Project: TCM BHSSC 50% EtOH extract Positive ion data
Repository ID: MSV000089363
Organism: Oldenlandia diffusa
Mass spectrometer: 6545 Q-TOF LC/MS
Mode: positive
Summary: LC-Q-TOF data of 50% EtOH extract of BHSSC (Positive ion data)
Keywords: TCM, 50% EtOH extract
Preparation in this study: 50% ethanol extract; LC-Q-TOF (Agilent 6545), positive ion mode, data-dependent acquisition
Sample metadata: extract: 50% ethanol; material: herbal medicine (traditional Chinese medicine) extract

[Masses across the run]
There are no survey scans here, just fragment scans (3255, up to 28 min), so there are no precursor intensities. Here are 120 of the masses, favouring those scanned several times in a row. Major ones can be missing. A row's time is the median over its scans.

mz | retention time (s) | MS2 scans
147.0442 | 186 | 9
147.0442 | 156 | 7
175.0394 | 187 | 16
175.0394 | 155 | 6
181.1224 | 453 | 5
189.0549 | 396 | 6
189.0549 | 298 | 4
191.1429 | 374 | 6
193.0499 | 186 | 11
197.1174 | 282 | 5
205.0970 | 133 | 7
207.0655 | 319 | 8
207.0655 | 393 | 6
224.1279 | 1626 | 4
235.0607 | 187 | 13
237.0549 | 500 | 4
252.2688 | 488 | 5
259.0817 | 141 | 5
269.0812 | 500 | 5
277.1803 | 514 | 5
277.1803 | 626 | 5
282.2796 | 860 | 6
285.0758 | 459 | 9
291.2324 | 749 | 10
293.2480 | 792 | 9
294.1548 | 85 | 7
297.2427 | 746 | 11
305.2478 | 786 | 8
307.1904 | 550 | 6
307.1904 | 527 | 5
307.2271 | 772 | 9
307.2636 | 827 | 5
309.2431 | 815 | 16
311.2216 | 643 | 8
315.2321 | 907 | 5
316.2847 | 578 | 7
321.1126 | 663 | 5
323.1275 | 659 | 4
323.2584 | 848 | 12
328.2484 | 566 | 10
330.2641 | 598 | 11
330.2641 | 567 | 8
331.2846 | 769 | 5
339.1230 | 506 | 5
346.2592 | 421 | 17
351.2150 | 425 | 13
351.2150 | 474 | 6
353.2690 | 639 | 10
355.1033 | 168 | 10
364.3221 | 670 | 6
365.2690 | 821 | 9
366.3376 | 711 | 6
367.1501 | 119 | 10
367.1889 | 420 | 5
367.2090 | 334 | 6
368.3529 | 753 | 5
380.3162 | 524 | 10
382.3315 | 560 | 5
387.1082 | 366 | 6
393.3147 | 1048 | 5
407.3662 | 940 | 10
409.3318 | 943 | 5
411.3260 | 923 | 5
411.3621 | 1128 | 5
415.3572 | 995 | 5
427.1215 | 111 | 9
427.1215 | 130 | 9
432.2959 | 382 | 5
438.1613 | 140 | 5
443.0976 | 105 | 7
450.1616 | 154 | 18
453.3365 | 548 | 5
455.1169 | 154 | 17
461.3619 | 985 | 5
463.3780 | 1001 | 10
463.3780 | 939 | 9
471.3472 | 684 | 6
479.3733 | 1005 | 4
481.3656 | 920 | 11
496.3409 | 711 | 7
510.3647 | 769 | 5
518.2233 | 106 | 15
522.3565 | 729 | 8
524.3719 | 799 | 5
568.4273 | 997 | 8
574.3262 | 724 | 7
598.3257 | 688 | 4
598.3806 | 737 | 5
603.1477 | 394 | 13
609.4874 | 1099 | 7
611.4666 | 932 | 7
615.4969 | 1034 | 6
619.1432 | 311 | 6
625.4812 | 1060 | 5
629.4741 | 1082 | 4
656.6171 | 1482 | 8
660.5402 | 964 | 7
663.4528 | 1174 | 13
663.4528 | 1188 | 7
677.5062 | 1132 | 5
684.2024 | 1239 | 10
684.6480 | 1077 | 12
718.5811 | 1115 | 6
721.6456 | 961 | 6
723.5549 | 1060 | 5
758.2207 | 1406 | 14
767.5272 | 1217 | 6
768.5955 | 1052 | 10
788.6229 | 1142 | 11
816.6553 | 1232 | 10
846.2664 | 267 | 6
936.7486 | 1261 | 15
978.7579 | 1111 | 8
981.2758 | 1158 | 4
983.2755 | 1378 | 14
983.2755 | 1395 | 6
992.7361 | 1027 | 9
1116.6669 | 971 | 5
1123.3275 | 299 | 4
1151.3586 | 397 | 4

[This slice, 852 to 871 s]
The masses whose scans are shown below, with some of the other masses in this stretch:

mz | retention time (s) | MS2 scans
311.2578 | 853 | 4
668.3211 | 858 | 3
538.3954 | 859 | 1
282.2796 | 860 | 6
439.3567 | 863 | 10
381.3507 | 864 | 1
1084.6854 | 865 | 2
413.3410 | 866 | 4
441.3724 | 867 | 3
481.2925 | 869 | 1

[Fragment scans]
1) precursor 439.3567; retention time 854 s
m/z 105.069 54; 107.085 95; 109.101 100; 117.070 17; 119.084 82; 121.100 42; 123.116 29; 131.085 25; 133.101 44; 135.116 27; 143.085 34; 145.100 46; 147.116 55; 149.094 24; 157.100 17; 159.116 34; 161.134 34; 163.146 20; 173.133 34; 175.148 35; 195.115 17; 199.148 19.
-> Ion formula C30H47O2+; adduct and structure open. Estimated probability 1.00.
Annotated peaks:
199.148 = C15H19+
175.148 = C13H19+
159.116 = C12H15+
157.100 = C12H13+
147.116 = C11H15+
145.100 = C11H13+
143.085 = C11H11+
135.116 = C10H15+
131.085 = C10H11+
123.116 = C9H15+
119.084 = C9H11+
117.070 = C9H9+
109.101 = C8H13+
107.085 = C8H11+
105.069 = C8H9+

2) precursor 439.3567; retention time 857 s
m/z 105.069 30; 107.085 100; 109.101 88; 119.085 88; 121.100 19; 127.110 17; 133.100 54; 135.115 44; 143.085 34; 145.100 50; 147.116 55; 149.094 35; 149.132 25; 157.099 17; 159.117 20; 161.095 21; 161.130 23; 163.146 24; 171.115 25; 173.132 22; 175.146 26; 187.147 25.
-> Ion formula C30H47O2+; adduct and structure open. Estimated probability 1.00.
Annotated peaks:
187.147 = C14H19+
175.146 = C13H19+
173.132 = C13H17+
171.115 = C13H15+
161.095 = C11H13O+
159.117 = C12H15+
149.132 = C11H17+
147.116 = C11H15+
145.100 = C11H13+
143.085 = C11H11+
119.085 = C9H11+
109.101 = C8H13+
107.085 = C8H11+
105.069 = C8H9+

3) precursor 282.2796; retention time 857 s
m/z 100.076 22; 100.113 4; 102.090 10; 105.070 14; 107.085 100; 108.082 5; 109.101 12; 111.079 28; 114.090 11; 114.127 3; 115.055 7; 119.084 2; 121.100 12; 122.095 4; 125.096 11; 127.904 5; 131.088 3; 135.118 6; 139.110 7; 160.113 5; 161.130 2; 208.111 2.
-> Ion formula C18H36NO+; adduct and structure open. Estimated probability 1.00.
Annotated peaks:
125.096 = C8H13O+
111.079 = C7H11O+
109.101 = C8H13+
107.085 = C8H11+
105.070 = C8H9+
100.076 = C5H10NO+

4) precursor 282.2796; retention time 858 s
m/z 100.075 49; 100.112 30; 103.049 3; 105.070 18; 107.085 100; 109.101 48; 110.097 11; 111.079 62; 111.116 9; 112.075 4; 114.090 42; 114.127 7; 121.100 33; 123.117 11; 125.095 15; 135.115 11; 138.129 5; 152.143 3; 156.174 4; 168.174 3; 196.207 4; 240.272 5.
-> Ion formula C18H36NO+; adduct and structure open. Estimated probability 1.00.
Annotated peaks:
125.095 = C8H13O+
123.117 = C9H15+
114.127 = C7H16N+
114.090 = C6H12NO+
111.116 = C8H15+
111.079 = C7H11O+
110.097 = C7H12N+
109.101 = C8H13+
107.085 = C8H11+
105.070 = C8H9+
100.112 = C6H14N+
100.075 = C5H10NO+

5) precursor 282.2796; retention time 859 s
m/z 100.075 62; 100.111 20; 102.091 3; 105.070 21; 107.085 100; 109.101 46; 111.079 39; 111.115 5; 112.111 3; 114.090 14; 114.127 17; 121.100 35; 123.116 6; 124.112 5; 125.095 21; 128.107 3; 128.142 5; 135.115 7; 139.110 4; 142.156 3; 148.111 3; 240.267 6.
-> Ion formula C18H36NO+; adduct and structure open. Estimated probability 1.00.
Annotated peaks:
240.267 = C16H34N+ (C2H2O lost)
128.142 = C8H18N+
125.095 = C8H13O+
124.112 = C8H14N+
123.116 = C9H15+
114.127 = C7H16N+
111.079 = C7H11O+
109.101 = C8H13+
107.085 = C8H11+
105.070 = C8H9+
100.111 = C6H14N+
100.075 = C5H10NO+

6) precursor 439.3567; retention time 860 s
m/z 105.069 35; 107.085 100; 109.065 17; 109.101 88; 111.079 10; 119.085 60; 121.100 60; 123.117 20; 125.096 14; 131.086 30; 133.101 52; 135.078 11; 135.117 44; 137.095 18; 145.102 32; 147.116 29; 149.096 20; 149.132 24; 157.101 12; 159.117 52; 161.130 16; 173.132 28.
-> Ion formula C30H47O2+; adduct and structure open. Estimated probability 1.00.
Annotated peaks:
173.132 = C13H17+
159.117 = C12H15+
157.101 = C12H13+
149.132 = C11H17+
149.096 = C10H13O+
147.116 = C11H15+
137.095 = C9H13O+
135.117 = C10H15+
131.086 = C10H11+
125.096 = C8H13O+
123.117 = C9H15+
119.085 = C9H11+
111.079 = C7H11O+
109.101 = C8H13+
109.065 = C7H9O+
107.085 = C8H11+
105.069 = C8H9+

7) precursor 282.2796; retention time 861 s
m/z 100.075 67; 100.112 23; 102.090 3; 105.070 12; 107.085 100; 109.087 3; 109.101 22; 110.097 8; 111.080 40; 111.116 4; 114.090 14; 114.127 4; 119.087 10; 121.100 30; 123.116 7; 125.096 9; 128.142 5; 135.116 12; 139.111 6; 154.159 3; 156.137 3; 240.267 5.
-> Ion formula C18H36NO+; adduct and structure open. Estimated probability 1.00.
Annotated peaks:
240.267 = C16H34N+ (C2H2O lost)
139.111 = C9H15O+
135.116 = C10H15+
128.142 = C8H18N+
125.096 = C8H13O+
123.116 = C9H15+
114.127 = C7H16N+
111.116 = C8H15+
111.080 = C7H11O+
110.097 = C7H12N+
109.101 = C8H13+
107.085 = C8H11+
105.070 = C8H9+
100.112 = C6H14N+
100.075 = C5H10NO+

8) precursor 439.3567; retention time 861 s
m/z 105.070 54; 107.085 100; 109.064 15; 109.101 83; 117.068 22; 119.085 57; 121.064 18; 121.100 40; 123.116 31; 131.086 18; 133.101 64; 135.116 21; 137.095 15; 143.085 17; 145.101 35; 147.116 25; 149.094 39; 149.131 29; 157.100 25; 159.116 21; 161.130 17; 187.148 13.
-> Ion formula C30H47O2+; adduct and structure open. Estimated probability 1.00.
Annotated peaks:
187.148 = C14H19+
159.116 = C12H15+
157.100 = C12H13+
149.131 = C11H17+
147.116 = C11H15+
145.101 = C11H13+
143.085 = C11H11+
137.095 = C9H13O+
135.116 = C10H15+
131.086 = C10H11+
123.116 = C9H15+
121.064 = C8H9O+
119.085 = C9H11+
109.101 = C8H13+
109.064 = C7H9O+
107.085 = C8H11+
105.070 = C8H9+

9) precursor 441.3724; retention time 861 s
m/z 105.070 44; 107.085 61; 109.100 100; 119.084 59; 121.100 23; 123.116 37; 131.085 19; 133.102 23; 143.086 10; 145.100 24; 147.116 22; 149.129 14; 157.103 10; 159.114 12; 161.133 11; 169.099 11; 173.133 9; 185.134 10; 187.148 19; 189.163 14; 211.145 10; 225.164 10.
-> Ion formula C30H49O2+; adduct and structure open. Estimated probability 1.00.
Annotated peaks:
225.164 = C17H21+
189.163 = C14H21+
187.148 = C14H19+
173.133 = C13H17+
147.116 = C11H15+
145.100 = C11H13+
131.085 = C10H11+
123.116 = C9H15+
119.084 = C9H11+
109.100 = C8H13+
107.085 = C8H11+
105.070 = C8H9+

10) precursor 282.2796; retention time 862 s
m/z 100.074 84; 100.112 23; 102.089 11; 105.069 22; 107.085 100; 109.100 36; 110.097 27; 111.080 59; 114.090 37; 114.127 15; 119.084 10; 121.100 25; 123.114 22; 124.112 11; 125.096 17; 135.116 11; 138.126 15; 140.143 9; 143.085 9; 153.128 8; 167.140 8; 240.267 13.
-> Ion formula C18H36NO+; adduct and structure open. Estimated probability 1.00.
Annotated peaks:
240.267 = C16H34N+ (C2H2O lost)
140.143 = C9H18N+
135.116 = C10H15+
125.096 = C8H13O+
124.112 = C8H14N+
114.127 = C7H16N+
114.090 = C6H12NO+
111.080 = C7H11O+
109.100 = C8H13+
107.085 = C8H11+
105.069 = C8H9+
100.112 = C6H14N+

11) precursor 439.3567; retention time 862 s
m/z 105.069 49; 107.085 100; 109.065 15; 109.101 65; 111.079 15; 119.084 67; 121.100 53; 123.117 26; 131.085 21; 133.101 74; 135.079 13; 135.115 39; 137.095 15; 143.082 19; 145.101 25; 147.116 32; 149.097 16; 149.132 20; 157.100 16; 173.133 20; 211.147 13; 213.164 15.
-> Ion formula C30H47O2+; adduct and structure open. Estimated probability 1.00.
Annotated peaks:
213.164 = C16H21+
211.147 = C16H19+
173.133 = C13H17+
157.100 = C12H13+
149.132 = C11H17+
147.116 = C11H15+
145.101 = C11H13+
137.095 = C9H13O+
135.115 = C10H15+
131.085 = C10H11+
123.117 = C9H15+
119.084 = C9H11+
109.101 = C8H13+
109.065 = C7H9O+
107.085 = C8H11+
105.069 = C8H9+

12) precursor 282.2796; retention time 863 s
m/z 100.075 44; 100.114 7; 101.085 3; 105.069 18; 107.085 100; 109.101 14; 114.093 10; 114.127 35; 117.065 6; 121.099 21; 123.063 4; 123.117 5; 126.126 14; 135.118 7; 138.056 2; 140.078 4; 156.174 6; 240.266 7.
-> Ion formula C18H36NO+; adduct and structure open. Estimated probability 1.00.
Annotated peaks:
240.266 = C16H34N+ (C2H2O lost)
156.174 = C10H22N+
123.117 = C9H15+
114.127 = C7H16N+
109.101 = C8H13+
107.085 = C8H11+
105.069 = C8H9+
100.075 = C5H10NO+

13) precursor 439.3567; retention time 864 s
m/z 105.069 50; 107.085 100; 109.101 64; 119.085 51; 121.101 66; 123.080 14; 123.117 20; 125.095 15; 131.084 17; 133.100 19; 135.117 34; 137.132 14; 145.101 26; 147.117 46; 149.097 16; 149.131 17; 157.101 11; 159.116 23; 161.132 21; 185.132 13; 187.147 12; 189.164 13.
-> Ion formula C30H47O2+; adduct and structure open. Estimated probability 0.98.
Annotated peaks:
187.147 = C14H19+
185.132 = C14H17+
161.132 = C12H17+
159.116 = C12H15+
157.101 = C12H13+
149.131 = C11H17+
147.117 = C11H15+
145.101 = C11H13+
137.132 = C10H17+
135.117 = C10H15+
123.117 = C9H15+
123.080 = C8H11O+
119.085 = C9H11+
109.101 = C8H13+
107.085 = C8H11+
105.069 = C8H9+

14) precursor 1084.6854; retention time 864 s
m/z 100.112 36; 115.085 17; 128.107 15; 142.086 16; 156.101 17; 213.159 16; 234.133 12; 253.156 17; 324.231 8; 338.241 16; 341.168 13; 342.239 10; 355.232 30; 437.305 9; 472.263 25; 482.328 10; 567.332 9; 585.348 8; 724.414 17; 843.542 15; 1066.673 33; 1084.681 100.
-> Losses from the precursor: H2O to 1066.673. Fragments with one fitting formula: 142.086 C7H12NO2+, 128.107 C7H14NO+, 115.085 C5H11N2O+, 100.112 C6H14N+. Formula: undetermined. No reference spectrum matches.

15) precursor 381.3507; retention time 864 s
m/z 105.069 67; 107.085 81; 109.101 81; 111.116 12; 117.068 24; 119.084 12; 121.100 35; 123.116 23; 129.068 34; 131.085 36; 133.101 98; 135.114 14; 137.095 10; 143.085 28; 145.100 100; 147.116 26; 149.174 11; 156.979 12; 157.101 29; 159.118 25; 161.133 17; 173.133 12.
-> Ion formula C28H45+; adduct and structure open. Estimated probability 0.97.
Annotated peaks:
173.133 = C13H17+
161.133 = C12H17+
157.101 = C12H13+
147.116 = C11H15+
145.100 = C11H13+
143.085 = C11H11+
131.085 = C10H11+
123.116 = C9H15+
111.116 = C8H15+
109.101 = C8H13+
107.085 = C8H11+
105.069 = C8H9+

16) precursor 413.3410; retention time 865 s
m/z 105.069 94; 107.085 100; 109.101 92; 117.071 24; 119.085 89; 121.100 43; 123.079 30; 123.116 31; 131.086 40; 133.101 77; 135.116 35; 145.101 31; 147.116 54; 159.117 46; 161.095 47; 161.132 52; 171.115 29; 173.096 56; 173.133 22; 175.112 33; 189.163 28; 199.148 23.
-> Ion formula C28H45O2+; adduct and structure open. Estimated probability 1.00.
Annotated peaks:
199.148 = C15H19+
189.163 = C14H21+
175.112 = C12H15O+
173.133 = C13H17+
173.096 = C12H13O+
171.115 = C13H15+
161.132 = C12H17+
161.095 = C11H13O+
159.117 = C12H15+
147.116 = C11H15+
145.101 = C11H13+
135.116 = C10H15+
123.116 = C9H15+
119.085 = C9H11+
109.101 = C8H13+
107.085 = C8H11+
105.069 = C8H9+

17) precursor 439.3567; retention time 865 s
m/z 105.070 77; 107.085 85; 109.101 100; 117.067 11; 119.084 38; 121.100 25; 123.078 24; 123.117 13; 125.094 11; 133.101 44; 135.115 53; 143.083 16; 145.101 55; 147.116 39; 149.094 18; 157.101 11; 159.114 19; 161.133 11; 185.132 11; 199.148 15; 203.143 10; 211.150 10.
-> Ion formula C30H47O2+; adduct and structure open. Estimated probability 1.00.
Annotated peaks:
203.143 = C14H19O+
199.148 = C15H19+
185.132 = C14H17+
157.101 = C12H13+
147.116 = C11H15+
145.101 = C11H13+
123.117 = C9H15+
119.084 = C9H11+
109.101 = C8H13+
107.085 = C8H11+
105.070 = C8H9+

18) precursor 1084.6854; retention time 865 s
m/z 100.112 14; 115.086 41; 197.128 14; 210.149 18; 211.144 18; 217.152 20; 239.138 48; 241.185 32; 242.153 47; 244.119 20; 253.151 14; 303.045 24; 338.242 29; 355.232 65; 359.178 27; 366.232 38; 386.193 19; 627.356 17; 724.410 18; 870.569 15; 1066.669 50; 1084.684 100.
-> Losses from the precursor: H2O to 1066.669. Fragments with one fitting formula: 115.086 C5H11N2O+, 100.112 C6H14N+. Formula: undetermined. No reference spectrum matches.

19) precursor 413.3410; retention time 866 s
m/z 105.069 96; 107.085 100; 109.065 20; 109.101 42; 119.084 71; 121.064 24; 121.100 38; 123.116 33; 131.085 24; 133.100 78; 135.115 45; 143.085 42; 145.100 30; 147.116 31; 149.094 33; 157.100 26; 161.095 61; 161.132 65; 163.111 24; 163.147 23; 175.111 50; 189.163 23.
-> C28H45O2+; most likely C28H44O2 as [M+H]+. No structure assigned. Estimated probability 0.79.
Annotated peaks:
189.163 = C14H21+
175.111 = C12H15O+
163.147 = C12H19+
163.111 = C11H15O+
161.132 = C12H17+
161.095 = C11H13O+
157.100 = C12H13+
147.116 = C11H15+
145.100 = C11H13+
143.085 = C11H11+
131.085 = C10H11+
123.116 = C9H15+
121.064 = C8H9O+
119.084 = C9H11+
109.101 = C8H13+
109.065 = C7H9O+
107.085 = C8H11+
105.069 = C8H9+

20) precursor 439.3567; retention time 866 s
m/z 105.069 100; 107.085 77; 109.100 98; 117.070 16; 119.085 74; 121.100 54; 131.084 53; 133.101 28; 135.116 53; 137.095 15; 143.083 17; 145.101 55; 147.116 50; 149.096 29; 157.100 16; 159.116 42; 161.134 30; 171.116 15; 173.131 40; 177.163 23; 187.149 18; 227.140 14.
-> Ion formula C30H47O2+; adduct and structure open. Estimated probability 1.00.
Annotated peaks:
187.149 = C14H19+
177.163 = C13H21+
171.116 = C13H15+
159.116 = C12H15+
157.100 = C12H13+
149.096 = C10H13O+
147.116 = C11H15+
145.101 = C11H13+
137.095 = C9H13O+
135.116 = C10H15+
131.084 = C10H11+
119.085 = C9H11+
117.070 = C9H9+
109.100 = C8H13+
107.085 = C8H11+
105.069 = C8H9+

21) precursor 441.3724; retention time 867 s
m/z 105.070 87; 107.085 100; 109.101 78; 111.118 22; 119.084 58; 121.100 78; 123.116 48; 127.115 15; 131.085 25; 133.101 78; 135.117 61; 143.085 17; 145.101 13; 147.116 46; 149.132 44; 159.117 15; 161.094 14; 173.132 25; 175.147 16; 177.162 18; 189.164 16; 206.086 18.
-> Ion formula C30H49O2+; adduct and structure open. Estimated probability 1.00.
Annotated peaks:
189.164 = C14H21+
177.162 = C13H21+
175.147 = C13H19+
173.132 = C13H17+
159.117 = C12H15+
149.132 = C11H17+
147.116 = C11H15+
145.101 = C11H13+
143.085 = C11H11+
135.117 = C10H15+
131.085 = C10H11+
123.116 = C9H15+
119.084 = C9H11+
109.101 = C8H13+
107.085 = C8H11+
105.070 = C8H9+

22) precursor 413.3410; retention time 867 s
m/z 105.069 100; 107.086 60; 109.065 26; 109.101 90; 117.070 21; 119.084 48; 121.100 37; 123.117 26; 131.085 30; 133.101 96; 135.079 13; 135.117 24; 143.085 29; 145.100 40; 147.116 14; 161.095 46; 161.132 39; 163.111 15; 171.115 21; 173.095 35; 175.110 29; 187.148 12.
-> C28H45O2+; most likely C28H44O2 as [M+H]+. No structure assigned. Estimated probability 0.78.
Annotated peaks:
187.148 = C14H19+
173.095 = C12H13O+
171.115 = C13H15+
163.111 = C11H15O+
161.132 = C12H17+
161.095 = C11H13O+
147.116 = C11H15+
145.100 = C11H13+
143.085 = C11H11+
135.117 = C10H15+
135.079 = C9H11O+
131.085 = C10H11+
123.117 = C9H15+
119.084 = C9H11+
117.070 = C9H9+
109.101 = C8H13+
109.065 = C7H9O+
107.086 = C8H11+
105.069 = C8H9+

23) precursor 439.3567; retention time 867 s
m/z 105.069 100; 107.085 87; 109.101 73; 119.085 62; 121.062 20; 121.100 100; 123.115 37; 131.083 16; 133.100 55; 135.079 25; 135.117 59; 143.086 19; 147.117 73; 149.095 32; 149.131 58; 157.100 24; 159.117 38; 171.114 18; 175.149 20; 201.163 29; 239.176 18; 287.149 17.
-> Ion formula C30H47O2+; adduct and structure open. Estimated probability 1.00.
Annotated peaks:
201.163 = C15H21+
159.117 = C12H15+
157.100 = C12H13+
149.095 = C10H13O+
147.117 = C11H15+
143.086 = C11H11+
135.117 = C10H15+
119.085 = C9H11+
109.101 = C8H13+
107.085 = C8H11+
105.069 = C8H9+

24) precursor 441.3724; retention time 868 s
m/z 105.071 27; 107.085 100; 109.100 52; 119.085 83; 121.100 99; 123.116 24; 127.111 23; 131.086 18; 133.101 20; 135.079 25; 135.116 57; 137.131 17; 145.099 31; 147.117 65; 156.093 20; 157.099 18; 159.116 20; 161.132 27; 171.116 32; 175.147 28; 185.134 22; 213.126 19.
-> Ion formula C30H49O2+; adduct and structure open. Estimated probability 1.00.
Annotated peaks:
213.126 = C15H17O+
175.147 = C13H19+
171.116 = C13H15+
161.132 = C12H17+
159.116 = C12H15+
156.093 = C12H12+•
147.117 = C11H15+
137.131 = C10H17+
135.116 = C10H15+
131.086 = C10H11+
127.111 = C8H15O+
123.116 = C9H15+
119.085 = C9H11+
109.100 = C8H13+
107.085 = C8H11+

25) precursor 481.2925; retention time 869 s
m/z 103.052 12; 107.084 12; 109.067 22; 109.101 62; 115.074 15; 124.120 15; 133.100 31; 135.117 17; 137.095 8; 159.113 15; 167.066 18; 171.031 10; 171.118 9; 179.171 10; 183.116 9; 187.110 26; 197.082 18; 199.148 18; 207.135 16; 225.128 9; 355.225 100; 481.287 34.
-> Ion formula C28H42NaO5+; adduct and structure open. Another ion of the same compound would help confirm this. Estimated probability 0.93.
Annotated peaks:
481.287 = C28H42NaO5+ precursor
225.128 = C16H17O+
207.135 = C11H20NaO2+
199.148 = C15H19+
187.110 = C13H15O+
183.116 = C14H15+
135.117 = C10H15+
115.074 = C6H11O2+
109.101 = C8H13+

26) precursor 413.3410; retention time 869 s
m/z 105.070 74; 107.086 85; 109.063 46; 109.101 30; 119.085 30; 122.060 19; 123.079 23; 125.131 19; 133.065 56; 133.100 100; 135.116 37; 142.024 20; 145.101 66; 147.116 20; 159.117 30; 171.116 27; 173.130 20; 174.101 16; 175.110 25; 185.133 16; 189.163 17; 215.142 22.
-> [M+H]+ of C28H44O2; best candidate, uncertain: 1alpha-hydroxyvitamin D2, C=C1C(=CC=C2CCCC3(C)C2CCC3C(C)C=CC(C)C(C)C)CC(O)CC1O. Estimated probability 0.60.
Possible structures for C28H44O2 [M+H]+ (probability):
1alpha-hydroxyvitamin D2, C=C1C(=CC=C2CCCC3(C)C2CCC3C(C)C=CC(C)C(C)C)CC(O)CC1O (0.60)
C=C1CCC(O)(O)CC1=CC=C1CCCC2(C)C1CCC2C(C)C=CC(C)C(C)C (0.05)
none of these (0.35)
Annotated peaks:
215.142 = C15H19O+
189.163 = C14H21+
171.116 = C13H15+
159.117 = C12H15+
147.116 = C11H15+
145.101 = C11H13+
135.116 = C10H15+
133.065 = C9H9O+
125.131 = C9H17+
119.085 = C9H11+
109.101 = C8H13+
107.086 = C8H11+
105.070 = C8H9+

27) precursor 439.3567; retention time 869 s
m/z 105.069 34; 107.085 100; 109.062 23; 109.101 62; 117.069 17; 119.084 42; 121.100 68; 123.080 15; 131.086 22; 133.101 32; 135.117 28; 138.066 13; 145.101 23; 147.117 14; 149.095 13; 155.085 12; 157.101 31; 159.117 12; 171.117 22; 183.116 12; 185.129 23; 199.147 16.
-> Ion formula C30H47O2+; adduct and structure open. Estimated probability 1.00.
Annotated peaks:
199.147 = C15H19+
183.116 = C14H15+
159.117 = C12H15+
157.101 = C12H13+
155.085 = C12H11+
149.095 = C10H13O+
145.101 = C11H13+
135.117 = C10H15+
131.086 = C10H11+
123.080 = C8H11O+
119.084 = C9H11+
117.069 = C9H9+
109.101 = C8H13+
107.085 = C8H11+
105.069 = C8H9+

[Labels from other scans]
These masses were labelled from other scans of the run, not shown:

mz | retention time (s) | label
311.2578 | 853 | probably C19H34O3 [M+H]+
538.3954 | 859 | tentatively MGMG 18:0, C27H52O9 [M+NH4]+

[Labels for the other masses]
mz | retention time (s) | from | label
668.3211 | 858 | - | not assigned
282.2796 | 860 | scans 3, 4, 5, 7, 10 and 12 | C18H36NO+
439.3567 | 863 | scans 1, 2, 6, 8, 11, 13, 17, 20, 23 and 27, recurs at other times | C30H47O2+ (perhaps background, or a peak's tail)
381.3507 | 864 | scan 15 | C28H45+
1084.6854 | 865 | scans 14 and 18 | not assigned
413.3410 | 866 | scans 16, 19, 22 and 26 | tentatively 1alpha-hydroxyvitamin D2, C28H44O2 [M+H]+
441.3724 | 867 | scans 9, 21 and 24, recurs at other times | C30H49O2+ (perhaps background, or a peak's tail)
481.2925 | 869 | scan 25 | probably C28H42NaO5+